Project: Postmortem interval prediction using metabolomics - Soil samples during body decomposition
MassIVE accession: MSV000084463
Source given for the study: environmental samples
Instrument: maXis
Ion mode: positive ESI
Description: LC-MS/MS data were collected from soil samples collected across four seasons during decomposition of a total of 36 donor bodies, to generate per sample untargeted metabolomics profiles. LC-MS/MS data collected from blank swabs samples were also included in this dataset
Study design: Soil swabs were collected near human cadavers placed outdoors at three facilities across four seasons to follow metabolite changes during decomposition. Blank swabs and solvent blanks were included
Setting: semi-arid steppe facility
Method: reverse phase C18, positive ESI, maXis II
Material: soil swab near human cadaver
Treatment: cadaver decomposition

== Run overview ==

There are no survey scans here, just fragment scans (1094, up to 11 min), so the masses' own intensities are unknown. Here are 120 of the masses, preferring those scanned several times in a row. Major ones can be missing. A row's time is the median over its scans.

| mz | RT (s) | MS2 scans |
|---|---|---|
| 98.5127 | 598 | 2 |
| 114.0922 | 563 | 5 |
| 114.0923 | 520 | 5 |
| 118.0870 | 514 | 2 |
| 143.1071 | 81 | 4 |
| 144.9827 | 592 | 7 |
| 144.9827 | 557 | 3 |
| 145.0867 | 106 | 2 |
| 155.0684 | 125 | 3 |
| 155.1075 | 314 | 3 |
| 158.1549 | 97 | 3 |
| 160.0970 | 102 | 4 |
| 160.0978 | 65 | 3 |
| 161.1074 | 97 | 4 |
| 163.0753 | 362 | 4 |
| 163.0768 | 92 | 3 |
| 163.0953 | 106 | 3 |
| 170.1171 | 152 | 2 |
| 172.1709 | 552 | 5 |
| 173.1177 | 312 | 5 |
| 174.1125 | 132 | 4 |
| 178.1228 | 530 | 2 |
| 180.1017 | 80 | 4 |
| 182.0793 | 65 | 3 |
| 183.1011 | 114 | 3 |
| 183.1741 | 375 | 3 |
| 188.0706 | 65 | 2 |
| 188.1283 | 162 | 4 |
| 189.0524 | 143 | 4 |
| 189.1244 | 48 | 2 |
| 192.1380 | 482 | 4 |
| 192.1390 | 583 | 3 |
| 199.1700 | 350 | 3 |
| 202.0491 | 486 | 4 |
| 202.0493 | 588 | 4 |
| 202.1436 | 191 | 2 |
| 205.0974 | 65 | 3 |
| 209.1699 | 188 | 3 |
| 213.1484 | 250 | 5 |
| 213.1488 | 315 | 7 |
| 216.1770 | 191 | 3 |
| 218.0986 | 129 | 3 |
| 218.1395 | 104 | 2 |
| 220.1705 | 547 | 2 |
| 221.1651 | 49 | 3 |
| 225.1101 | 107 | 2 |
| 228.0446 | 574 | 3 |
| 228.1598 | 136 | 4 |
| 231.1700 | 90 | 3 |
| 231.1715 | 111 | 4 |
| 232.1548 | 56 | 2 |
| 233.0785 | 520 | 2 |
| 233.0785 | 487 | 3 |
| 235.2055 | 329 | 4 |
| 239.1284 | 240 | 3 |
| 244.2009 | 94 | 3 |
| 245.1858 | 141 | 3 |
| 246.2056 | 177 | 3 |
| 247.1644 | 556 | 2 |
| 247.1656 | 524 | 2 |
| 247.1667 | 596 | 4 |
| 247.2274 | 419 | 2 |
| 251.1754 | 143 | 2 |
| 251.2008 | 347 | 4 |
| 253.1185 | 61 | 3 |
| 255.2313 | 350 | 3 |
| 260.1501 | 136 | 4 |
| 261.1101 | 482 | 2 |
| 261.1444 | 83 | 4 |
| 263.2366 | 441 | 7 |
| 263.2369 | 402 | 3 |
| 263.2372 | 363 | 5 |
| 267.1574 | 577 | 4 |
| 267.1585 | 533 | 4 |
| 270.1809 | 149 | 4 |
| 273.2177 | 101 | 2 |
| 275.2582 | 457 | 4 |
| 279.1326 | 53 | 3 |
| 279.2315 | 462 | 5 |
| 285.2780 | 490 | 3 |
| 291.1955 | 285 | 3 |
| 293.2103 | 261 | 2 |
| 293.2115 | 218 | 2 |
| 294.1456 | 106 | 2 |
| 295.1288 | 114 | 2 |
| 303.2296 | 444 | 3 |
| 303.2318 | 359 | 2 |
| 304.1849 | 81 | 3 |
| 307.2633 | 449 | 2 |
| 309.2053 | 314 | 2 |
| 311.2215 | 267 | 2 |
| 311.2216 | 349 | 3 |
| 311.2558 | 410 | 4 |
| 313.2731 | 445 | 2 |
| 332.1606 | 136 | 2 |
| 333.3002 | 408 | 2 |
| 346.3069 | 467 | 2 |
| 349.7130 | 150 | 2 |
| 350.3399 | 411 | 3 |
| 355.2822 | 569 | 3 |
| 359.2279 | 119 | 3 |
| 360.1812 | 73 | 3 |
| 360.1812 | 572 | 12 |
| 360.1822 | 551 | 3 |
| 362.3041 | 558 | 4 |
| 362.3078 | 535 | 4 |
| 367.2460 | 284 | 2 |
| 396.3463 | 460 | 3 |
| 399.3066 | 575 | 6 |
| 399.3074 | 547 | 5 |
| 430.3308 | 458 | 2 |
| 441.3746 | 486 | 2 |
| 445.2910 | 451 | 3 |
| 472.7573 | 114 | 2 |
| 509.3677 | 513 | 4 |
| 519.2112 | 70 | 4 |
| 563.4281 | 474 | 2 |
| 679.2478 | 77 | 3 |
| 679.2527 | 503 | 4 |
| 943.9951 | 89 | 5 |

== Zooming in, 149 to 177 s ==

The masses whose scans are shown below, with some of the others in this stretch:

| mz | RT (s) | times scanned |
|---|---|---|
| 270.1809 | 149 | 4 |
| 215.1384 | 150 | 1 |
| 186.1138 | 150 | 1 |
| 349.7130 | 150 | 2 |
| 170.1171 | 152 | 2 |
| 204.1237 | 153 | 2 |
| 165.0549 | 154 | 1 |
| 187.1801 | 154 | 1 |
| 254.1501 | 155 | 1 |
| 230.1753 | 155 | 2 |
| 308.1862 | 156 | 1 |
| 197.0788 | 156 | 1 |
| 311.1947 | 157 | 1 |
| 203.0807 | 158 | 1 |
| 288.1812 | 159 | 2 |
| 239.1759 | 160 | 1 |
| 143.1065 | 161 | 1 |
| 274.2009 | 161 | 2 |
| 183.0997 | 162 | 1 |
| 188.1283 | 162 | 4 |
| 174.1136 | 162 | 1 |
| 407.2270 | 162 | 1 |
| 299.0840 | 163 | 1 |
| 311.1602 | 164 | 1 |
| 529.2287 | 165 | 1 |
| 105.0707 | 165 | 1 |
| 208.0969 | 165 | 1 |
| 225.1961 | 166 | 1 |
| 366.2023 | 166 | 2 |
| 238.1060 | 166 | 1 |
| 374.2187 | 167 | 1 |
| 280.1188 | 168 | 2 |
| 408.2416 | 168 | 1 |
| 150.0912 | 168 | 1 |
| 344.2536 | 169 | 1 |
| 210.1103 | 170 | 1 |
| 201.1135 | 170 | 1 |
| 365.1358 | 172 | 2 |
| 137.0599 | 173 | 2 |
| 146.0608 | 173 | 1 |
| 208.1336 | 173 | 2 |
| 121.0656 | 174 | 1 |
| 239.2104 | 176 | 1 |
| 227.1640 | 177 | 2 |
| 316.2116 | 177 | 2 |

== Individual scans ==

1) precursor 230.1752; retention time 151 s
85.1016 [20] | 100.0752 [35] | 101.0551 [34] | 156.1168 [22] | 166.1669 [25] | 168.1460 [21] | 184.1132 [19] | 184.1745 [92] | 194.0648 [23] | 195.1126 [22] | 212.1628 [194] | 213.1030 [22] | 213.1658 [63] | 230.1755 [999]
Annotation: Composition C12H24NO3+; not identified further.

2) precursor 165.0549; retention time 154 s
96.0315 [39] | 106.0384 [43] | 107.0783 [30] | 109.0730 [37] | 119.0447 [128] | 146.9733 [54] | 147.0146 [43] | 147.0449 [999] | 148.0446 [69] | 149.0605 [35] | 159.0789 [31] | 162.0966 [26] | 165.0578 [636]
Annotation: Ranked ion formulas (unconfirmed): C9H9O3+, score 0.86. If right, neutral C9H8O3, [M+H]+. Precursor loses H2O to 147.0449.

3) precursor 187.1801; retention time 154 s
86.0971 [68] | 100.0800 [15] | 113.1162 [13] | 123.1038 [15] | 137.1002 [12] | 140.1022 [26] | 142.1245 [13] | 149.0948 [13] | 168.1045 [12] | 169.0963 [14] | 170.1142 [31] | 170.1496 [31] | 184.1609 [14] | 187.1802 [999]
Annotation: Tentative composition C10H23N2O+.

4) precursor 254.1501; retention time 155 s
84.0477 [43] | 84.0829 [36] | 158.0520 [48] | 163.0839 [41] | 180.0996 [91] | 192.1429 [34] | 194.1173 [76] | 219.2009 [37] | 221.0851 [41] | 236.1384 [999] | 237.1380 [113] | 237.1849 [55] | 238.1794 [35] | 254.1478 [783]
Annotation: Ranked ion formulas (unconfirmed): C12H20N3O3+, score 0.27. Precursor loses H2O to 236.1384.

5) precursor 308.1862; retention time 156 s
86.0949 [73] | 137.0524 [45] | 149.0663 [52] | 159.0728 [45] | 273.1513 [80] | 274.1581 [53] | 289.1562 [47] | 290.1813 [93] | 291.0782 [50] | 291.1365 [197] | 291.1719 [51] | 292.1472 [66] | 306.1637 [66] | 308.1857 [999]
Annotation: Precursor loses H2O + NH3 to 273.1513. Fragments with one fitting formula: 86.0949 C5H12N+. Possible markers: 86.0949 (leucine or isoleucine immonium).

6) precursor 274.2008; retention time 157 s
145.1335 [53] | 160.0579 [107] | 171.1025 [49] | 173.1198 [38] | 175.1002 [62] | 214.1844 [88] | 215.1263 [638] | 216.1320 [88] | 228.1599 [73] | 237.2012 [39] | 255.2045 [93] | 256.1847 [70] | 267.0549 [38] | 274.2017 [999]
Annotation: Ranked ion formulas (unconfirmed): C14H28NO4+, score 0.14. Precursor loses C2H6O to 228.1599, C3H9N to 215.1263.

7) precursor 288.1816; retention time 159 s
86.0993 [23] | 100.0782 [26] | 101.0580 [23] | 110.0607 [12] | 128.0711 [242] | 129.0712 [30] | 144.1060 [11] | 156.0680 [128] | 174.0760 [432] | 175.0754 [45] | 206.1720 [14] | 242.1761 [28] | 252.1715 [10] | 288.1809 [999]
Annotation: C14H26NO5+; most likely C14H25NO5 as [M+H]+. No structure assigned. Class: Carboxylic acids and derivatives.
Peaks: 101.0580 C5H9O2+ (C9H17NO3 lost); 128.0711 C6H10NO2+ (C8H16O3 lost); 129.0712 C10H9+; 174.0760 C7H12NO4+ (C7H14O lost); 175.0754 C11H11O2+; 242.1761 C13H24NO3+ (CH2O2 lost); 288.1809 precursor

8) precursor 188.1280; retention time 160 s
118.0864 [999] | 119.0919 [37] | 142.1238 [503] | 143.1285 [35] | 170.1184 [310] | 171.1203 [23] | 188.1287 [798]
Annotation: C9H18NO3+; most likely C9H17NO3 as [M+H]+. No structure assigned.
Peaks: 118.0864 C5H12NO2+ (C4H6O lost); 142.1238 C8H16NO+ (CH2O2 lost); 170.1184 C9H16NO2+ (H2O lost); 188.1287 precursor

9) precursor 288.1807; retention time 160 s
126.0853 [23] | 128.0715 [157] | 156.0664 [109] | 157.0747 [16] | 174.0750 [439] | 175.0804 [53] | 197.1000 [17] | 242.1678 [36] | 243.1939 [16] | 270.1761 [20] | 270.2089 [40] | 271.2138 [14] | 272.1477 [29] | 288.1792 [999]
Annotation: C14H26NO5+; most likely C14H25NO5 as [M+H]+. No structure assigned. This scan alone may not settle the call.
Peaks: 128.0715 C6H10NO2+ (C8H16O3 lost); 156.0664 C7H10NO3+ (C7H16O2 lost); 174.0750 C7H12NO4+ (C7H14O lost); 272.1477 C13H22NO5+ (CH4 lost); 288.1792 precursor

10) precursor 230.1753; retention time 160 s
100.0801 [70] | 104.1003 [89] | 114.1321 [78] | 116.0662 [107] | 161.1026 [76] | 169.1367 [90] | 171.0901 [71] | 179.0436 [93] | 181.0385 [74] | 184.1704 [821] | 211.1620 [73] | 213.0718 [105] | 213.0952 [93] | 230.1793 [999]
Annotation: Ranked ion formulas (unconfirmed): C12H24NO3+, score 0.52. If right, neutral C12H23NO3, [M+H]+. Precursor loses CH2O2 to 184.1704.

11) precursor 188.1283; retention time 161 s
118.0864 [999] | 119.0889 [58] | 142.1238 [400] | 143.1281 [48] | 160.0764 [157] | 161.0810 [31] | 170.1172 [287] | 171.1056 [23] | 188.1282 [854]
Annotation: C9H18NO3+; most likely C9H17NO3 as [M+H]+. No structure assigned.
Peaks: 118.0864 C5H12NO2+ (C4H6O lost); 142.1238 C8H16NO+ (CH2O2 lost); 170.1172 C9H16NO2+ (H2O lost); 188.1282 precursor

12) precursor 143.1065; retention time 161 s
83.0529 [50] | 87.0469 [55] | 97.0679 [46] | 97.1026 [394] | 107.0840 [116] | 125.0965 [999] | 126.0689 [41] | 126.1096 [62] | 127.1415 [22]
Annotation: Composition C8H15O2+; not identified further.
Peaks: 97.1026 C7H13+ (CH2O2 lost); 107.0840 C8H11+ (2 H2O lost); 125.0965 C8H13O+ (H2O lost)

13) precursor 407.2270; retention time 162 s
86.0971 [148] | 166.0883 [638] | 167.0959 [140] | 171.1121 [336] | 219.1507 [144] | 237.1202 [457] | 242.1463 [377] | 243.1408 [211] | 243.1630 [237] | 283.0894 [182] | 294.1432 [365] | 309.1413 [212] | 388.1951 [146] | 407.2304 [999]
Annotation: Composition C20H31N4O5+; not identified further. This ion alone may not settle the call.
Peaks: 86.0971 C5H12N+; 171.1121 C8H15N2O2+; 219.1507 C13H19N2O+ (C7H12N2O4 lost); 237.1202 C7H17N4O5+ (C13H14 lost); 243.1630 C14H19N4+ (C6H12O5 lost); 294.1432 C14H20N3O4+ (C6H11NO lost); 309.1413 C15H21N2O5+ (C5H10N2 lost); 407.2304 precursor

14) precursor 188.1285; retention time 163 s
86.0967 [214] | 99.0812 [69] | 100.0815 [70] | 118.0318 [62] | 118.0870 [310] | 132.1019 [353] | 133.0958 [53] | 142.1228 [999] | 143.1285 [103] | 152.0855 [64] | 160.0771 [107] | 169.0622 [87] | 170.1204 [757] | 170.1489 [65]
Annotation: Precursor loses CH2O2 to 142.1228. Fragments with one fitting formula: 118.0870 C5H12NO2+, 86.0967 C5H12N+. Possible markers: 86.0967 (leucine or isoleucine immonium).

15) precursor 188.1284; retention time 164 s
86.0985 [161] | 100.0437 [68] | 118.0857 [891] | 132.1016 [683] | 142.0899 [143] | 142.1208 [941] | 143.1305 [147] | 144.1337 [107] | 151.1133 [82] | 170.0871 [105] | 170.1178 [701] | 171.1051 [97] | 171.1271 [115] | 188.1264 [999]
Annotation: C9H18NO3+; most likely C9H17NO3 as [M+H]+. No structure assigned.
Peaks: 118.0857 C5H12NO2+ (C4H6O lost); 132.1016 C6H14NO2+ (C3H4O lost); 142.1208 C8H16NO+ (CH2O2 lost); 170.1178 C9H16NO2+ (H2O lost); 188.1264 precursor

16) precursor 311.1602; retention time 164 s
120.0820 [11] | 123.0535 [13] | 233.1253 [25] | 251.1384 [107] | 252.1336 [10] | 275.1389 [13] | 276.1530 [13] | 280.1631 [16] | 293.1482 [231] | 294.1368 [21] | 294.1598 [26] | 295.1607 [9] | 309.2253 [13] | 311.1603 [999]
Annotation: Ranked ion formulas (unconfirmed): C15H23N2O5+, score 0.75. If right, neutral C15H22N2O5, [M+H]+. Under C15H23N2O5+: assigned product ions: 294.1368 C15H20NO5+, 293.1482 C15H21N2O4+, 275.1389 C15H19N2O3+, 251.1384 C13H19N2O3+, 123.0535 C6H7N2O+, 120.0820 C8H10N+. Precursor loses H2O to 293.1482, C2H4O2 to 251.1384.

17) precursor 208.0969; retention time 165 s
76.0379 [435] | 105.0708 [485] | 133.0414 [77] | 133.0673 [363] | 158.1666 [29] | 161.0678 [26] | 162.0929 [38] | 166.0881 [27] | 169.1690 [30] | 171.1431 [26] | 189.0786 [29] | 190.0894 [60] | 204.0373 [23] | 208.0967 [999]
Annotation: C11H14NO3+; most likely C11H13NO3 as [M+H]+. No structure assigned. This scan alone may not settle the call.
Chance of each structure for C11H13NO3 [M+H]+: Phenylpropionylglycine, O=C(O)CNC(=O)CCc1ccccc1 0.19; something else 0.81
Peaks: 76.0379 C2H6NO2+ (C9H8O lost); 105.0708 C8H9+ (C3H5NO3 lost); 162.0929 C10H12NO+ (CH2O2 lost); 166.0881 C9H12NO2+ (C2H2O lost); 208.0967 precursor

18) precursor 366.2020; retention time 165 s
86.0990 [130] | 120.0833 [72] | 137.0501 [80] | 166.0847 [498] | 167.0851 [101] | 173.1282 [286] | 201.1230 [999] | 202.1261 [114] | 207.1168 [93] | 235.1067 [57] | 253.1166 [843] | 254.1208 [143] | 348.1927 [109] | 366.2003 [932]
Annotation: Tentatively Leu-Ser-Phe, CC(C)CC(N)C(=O)NC(CO)C(=O)NC(Cc1ccccc1)C(=O)O or a related isomer (C18H27N3O5, [M+H]+). Class: Polypeptides.
Chance of each structure for C18H27N3O5 [M+H]+: Leu-Ser-Phe, CC(C)CC(N)C(=O)NC(CO)C(=O)NC(Cc1ccccc1)C(=O)O 0.32; Ile-Ser-Phe, CCC(C)C(N)C(=O)NC(CO)C(=O)NC(Cc1ccccc1)C(=O)O 0.10; something else 0.58
Peaks: 166.0847 C9H12NO2+; 167.0851 C13H11+; 173.1282 C8H17N2O2+ (C10H11NO3 lost); 201.1230 C9H17N2O3+ (C9H11NO2 lost); 207.1168 C16H15+; 235.1067 C12H15N2O3+ (C6H13NO2 lost); 253.1166 C12H17N2O4+ (C6H11NO lost); 348.1927 C18H26N3O4+ (H2O lost); 366.2003 precursor

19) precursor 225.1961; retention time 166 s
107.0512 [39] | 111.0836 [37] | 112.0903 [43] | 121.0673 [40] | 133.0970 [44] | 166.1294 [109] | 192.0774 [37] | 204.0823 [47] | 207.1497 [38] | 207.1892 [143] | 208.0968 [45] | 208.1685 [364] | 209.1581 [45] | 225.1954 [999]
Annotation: Tentative composition C13H25N2O+.

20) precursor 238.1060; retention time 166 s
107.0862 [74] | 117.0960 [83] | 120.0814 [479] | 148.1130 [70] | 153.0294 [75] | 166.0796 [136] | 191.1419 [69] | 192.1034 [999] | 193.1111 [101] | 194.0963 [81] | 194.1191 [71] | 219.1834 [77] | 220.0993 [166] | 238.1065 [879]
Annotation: C12H16NO4+; most likely C12H15NO4 as [M+H]+. No structure assigned. Class: Carboxylic acids and derivatives.
Peaks: 107.0862 C8H11+ (C4H5NO4 lost); 120.0814 C8H10N+ (C4H6O4 lost); 148.1130 C10H14N+ (C2H2O4 lost); 192.1034 C11H14NO2+ (CH2O2 lost); 194.1191 C11H16NO2+ (CO2 lost); 220.0993 C12H14NO3+ (H2O lost); 238.1065 precursor

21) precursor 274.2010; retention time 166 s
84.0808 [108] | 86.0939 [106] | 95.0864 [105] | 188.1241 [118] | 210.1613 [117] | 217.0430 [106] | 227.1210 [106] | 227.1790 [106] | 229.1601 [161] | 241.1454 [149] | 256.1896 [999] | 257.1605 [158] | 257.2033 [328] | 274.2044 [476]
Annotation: Tentative composition C14H28NO4+.

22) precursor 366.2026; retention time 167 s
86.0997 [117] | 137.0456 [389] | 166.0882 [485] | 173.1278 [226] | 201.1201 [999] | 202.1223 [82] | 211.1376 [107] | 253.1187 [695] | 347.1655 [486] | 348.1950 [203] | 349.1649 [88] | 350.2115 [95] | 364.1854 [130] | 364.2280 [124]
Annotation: Composition C18H28N3O5+; not identified further. This scan alone may not settle the call.

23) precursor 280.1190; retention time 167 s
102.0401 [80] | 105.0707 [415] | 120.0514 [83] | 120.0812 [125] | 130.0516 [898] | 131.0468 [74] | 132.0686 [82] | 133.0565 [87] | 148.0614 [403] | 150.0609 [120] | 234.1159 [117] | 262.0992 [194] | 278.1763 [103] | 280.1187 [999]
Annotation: [M+H]+ of C14H17NO5; probably 2-(3-phenylpropanoylamino)pentanedioic acid, O=C(O)CCC(NC(=O)CCc1ccccc1)C(=O)O or a near isomer. Class: Carboxylic acids and derivatives.
Chance of each structure for C14H17NO5 [M+H]+: 2-(3-phenylpropanoylamino)pentanedioic acid, O=C(O)CCC(NC(=O)CCc1ccccc1)C(=O)O 0.43; 2-[[2-(4-methylphenyl)acetyl]amino]pentanedioic acid, Cc1ccc(CC(=O)NC(CCC(=O)O)C(=O)O)cc1 0.05; something else 0.52
Peaks: 105.0707 C8H9+ (C6H9NO5 lost); 120.0812 C8H10N+ (C6H8O5 lost); 130.0516 C5H8NO3+ (C9H10O2 lost); 148.0614 C5H10NO4+ (C9H8O lost); 280.1187 precursor

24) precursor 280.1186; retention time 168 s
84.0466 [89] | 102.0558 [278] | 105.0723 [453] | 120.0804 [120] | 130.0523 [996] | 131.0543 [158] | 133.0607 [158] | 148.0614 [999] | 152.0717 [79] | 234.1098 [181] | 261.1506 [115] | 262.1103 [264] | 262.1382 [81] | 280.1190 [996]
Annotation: Tentatively 2-(3-phenylpropanoylamino)pentanedioic acid, O=C(O)CCC(NC(=O)CCc1ccccc1)C(=O)O or a related isomer (C14H17NO5, [M+H]+).

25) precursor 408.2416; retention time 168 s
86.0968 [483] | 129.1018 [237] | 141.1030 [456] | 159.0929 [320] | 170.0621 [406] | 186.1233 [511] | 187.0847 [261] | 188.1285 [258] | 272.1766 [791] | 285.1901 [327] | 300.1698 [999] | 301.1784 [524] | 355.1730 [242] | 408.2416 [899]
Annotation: Fragments with one fitting formula: 86.0968 C5H12N+. Possible markers: 86.0968 (leucine or isoleucine immonium).

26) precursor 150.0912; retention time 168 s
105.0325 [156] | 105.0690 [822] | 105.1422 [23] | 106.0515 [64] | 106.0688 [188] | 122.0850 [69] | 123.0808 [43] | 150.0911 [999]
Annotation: Tentative composition C9H12NO+.
Peaks: 105.0325 C7H5O+ (C2H7N lost); 105.0690 C8H9+ (CH3NO lost); 123.0808 C8H11O+ (HCN lost); 150.0911 precursor

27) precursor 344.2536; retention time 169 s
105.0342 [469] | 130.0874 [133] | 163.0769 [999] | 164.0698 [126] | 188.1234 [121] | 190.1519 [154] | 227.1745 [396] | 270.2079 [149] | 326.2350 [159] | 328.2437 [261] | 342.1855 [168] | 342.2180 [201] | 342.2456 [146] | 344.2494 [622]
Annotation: Ranked ion formulas (unconfirmed): C17H34N3O4+, score 0.62. If right, neutral C17H33N3O4, [M+H]+. Under C17H34N3O4+: assigned product ions: 270.2079 C15H28NO3+, 227.1745 C12H23N2O2+, 164.0698 C9H10NO2+, 163.0769 C10H11O2+, 130.0874 C6H12NO2+, 105.0342 C7H5O+.

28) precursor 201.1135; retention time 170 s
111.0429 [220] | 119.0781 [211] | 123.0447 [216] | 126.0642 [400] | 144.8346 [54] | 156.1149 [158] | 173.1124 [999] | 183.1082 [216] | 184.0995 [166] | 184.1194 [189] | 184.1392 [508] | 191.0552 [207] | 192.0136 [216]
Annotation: Composition C10H17O4+; not identified further. This scan alone may not settle the call. Much of the strong signal is not assigned to this ion.

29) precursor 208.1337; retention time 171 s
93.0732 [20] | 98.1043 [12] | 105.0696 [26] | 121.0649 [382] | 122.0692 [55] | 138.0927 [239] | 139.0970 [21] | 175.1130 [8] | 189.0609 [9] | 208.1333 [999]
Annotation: Composition C12H18NO2+; not identified further.
Peaks: 105.0696 C8H9+ (C4H9NO2 lost); 121.0649 C8H9O+ (C4H9NO lost); 138.0927 C8H12NO+ (C4H6O lost); 208.1333 precursor

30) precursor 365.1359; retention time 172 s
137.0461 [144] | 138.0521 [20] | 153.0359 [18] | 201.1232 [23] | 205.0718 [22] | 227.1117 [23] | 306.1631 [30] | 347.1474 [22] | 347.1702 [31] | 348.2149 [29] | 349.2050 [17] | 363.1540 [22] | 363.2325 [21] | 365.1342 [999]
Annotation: Composition C20H22NaO5+; not identified further. This ion alone may not settle the call.

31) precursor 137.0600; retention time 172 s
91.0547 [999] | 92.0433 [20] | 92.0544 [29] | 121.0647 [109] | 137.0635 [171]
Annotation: [M+H]+ of C8H8O2, probably Phenylacetic acid, O=C(O)Cc1ccccc1.
Chance of each structure for C8H8O2 [M+H]+: Phenylacetic acid, O=C(O)Cc1ccccc1 0.84; oxido(2-phenylethylidene)oxidanium, [O-][O+]=CCc1ccccc1 0.03; something else 0.13
Peaks: 91.0547 C7H7+ benzyl/tropylium

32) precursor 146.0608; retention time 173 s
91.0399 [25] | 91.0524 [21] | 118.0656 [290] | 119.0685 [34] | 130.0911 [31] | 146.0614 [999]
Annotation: Composition C9H8NO+; not identified further.
Peaks: 91.0524 C7H7+ (C2HNO lost); 118.0656 C8H8N+ (CO lost); 146.0614 precursor

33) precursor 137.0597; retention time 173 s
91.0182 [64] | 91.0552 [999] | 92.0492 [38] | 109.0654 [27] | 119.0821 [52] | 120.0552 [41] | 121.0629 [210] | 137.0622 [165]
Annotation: C8H9O2+; most likely C8H8O2 as [M+H]+. No structure assigned.
Chance of each structure for C8H8O2 [M+H]+: Phenylacetic acid, O=C(O)Cc1ccccc1 0.20; something else 0.80
Peaks: 91.0552 C7H7+ (CH2O2 lost)

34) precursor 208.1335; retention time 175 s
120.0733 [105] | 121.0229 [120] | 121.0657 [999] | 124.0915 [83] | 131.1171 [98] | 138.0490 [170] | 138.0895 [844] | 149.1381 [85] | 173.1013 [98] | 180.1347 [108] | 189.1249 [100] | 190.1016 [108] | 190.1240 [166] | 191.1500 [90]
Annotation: Ranked ion formulas (unconfirmed): C12H18NO2+, score 0.68. If right, neutral C12H17NO2, [M+H]+. Under C12H18NO2+: peaks explained: 190.1240 C12H16NO+, 138.0895 C8H12NO+, 121.0657 C8H9O+. Precursor loses H2O to 190.1240.

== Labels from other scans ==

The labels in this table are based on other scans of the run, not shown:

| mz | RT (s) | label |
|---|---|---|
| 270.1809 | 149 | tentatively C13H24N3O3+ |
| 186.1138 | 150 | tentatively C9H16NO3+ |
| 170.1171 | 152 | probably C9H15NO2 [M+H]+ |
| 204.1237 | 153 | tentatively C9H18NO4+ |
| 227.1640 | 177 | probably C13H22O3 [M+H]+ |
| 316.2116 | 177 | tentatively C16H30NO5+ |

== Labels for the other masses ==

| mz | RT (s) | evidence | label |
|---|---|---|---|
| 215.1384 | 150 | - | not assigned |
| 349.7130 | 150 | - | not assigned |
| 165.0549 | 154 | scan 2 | not assigned |
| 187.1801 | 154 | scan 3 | tentatively C10H23N2O+ |
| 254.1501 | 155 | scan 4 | not assigned |
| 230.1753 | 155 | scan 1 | probably C12H24NO3+ |
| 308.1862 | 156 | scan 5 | not assigned |
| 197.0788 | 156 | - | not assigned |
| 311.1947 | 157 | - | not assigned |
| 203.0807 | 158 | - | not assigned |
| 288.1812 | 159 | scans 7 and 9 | probably C14H25NO5 [M+H]+ |
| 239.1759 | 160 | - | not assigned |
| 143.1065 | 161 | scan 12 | C8H15O2+ |
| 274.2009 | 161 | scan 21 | tentatively C14H28NO4+ |
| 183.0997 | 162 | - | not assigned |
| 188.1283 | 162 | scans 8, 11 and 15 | probably C9H17NO3 [M+H]+ |
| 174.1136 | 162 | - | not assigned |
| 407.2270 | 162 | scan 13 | probably C20H31N4O5+ |
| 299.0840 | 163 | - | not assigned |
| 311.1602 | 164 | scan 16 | not assigned |
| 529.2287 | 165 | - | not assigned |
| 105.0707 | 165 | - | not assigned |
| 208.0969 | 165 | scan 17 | probably C11H13NO3 [M+H]+ |
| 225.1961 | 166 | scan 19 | tentatively C13H25N2O+ |
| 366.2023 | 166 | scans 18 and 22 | tentatively Leu-Ser-Phe or an isomer, C18H27N3O5 [M+H]+ |
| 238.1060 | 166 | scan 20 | probably C12H15NO4 [M+H]+ |
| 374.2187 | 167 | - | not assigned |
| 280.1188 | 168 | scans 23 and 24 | likely 2-(3-phenylpropanoylamino)pentanedioic acid or an isomer, C14H17NO5 [M+H]+ |
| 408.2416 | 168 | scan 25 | not assigned |
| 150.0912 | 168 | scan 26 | tentatively C9H12NO+ |
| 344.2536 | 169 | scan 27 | not assigned |
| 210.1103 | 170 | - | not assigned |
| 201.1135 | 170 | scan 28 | probably C10H17O4+ (the spectrum may be mixed) |
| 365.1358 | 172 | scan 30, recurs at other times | probably C20H22NaO5+ (perhaps background, or a peak's tail) |
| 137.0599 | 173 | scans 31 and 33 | likely Phenylacetic acid, C8H8O2 [M+H]+ |
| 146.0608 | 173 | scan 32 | C9H8NO+ |
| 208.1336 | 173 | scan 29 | C12H18NO2+ |
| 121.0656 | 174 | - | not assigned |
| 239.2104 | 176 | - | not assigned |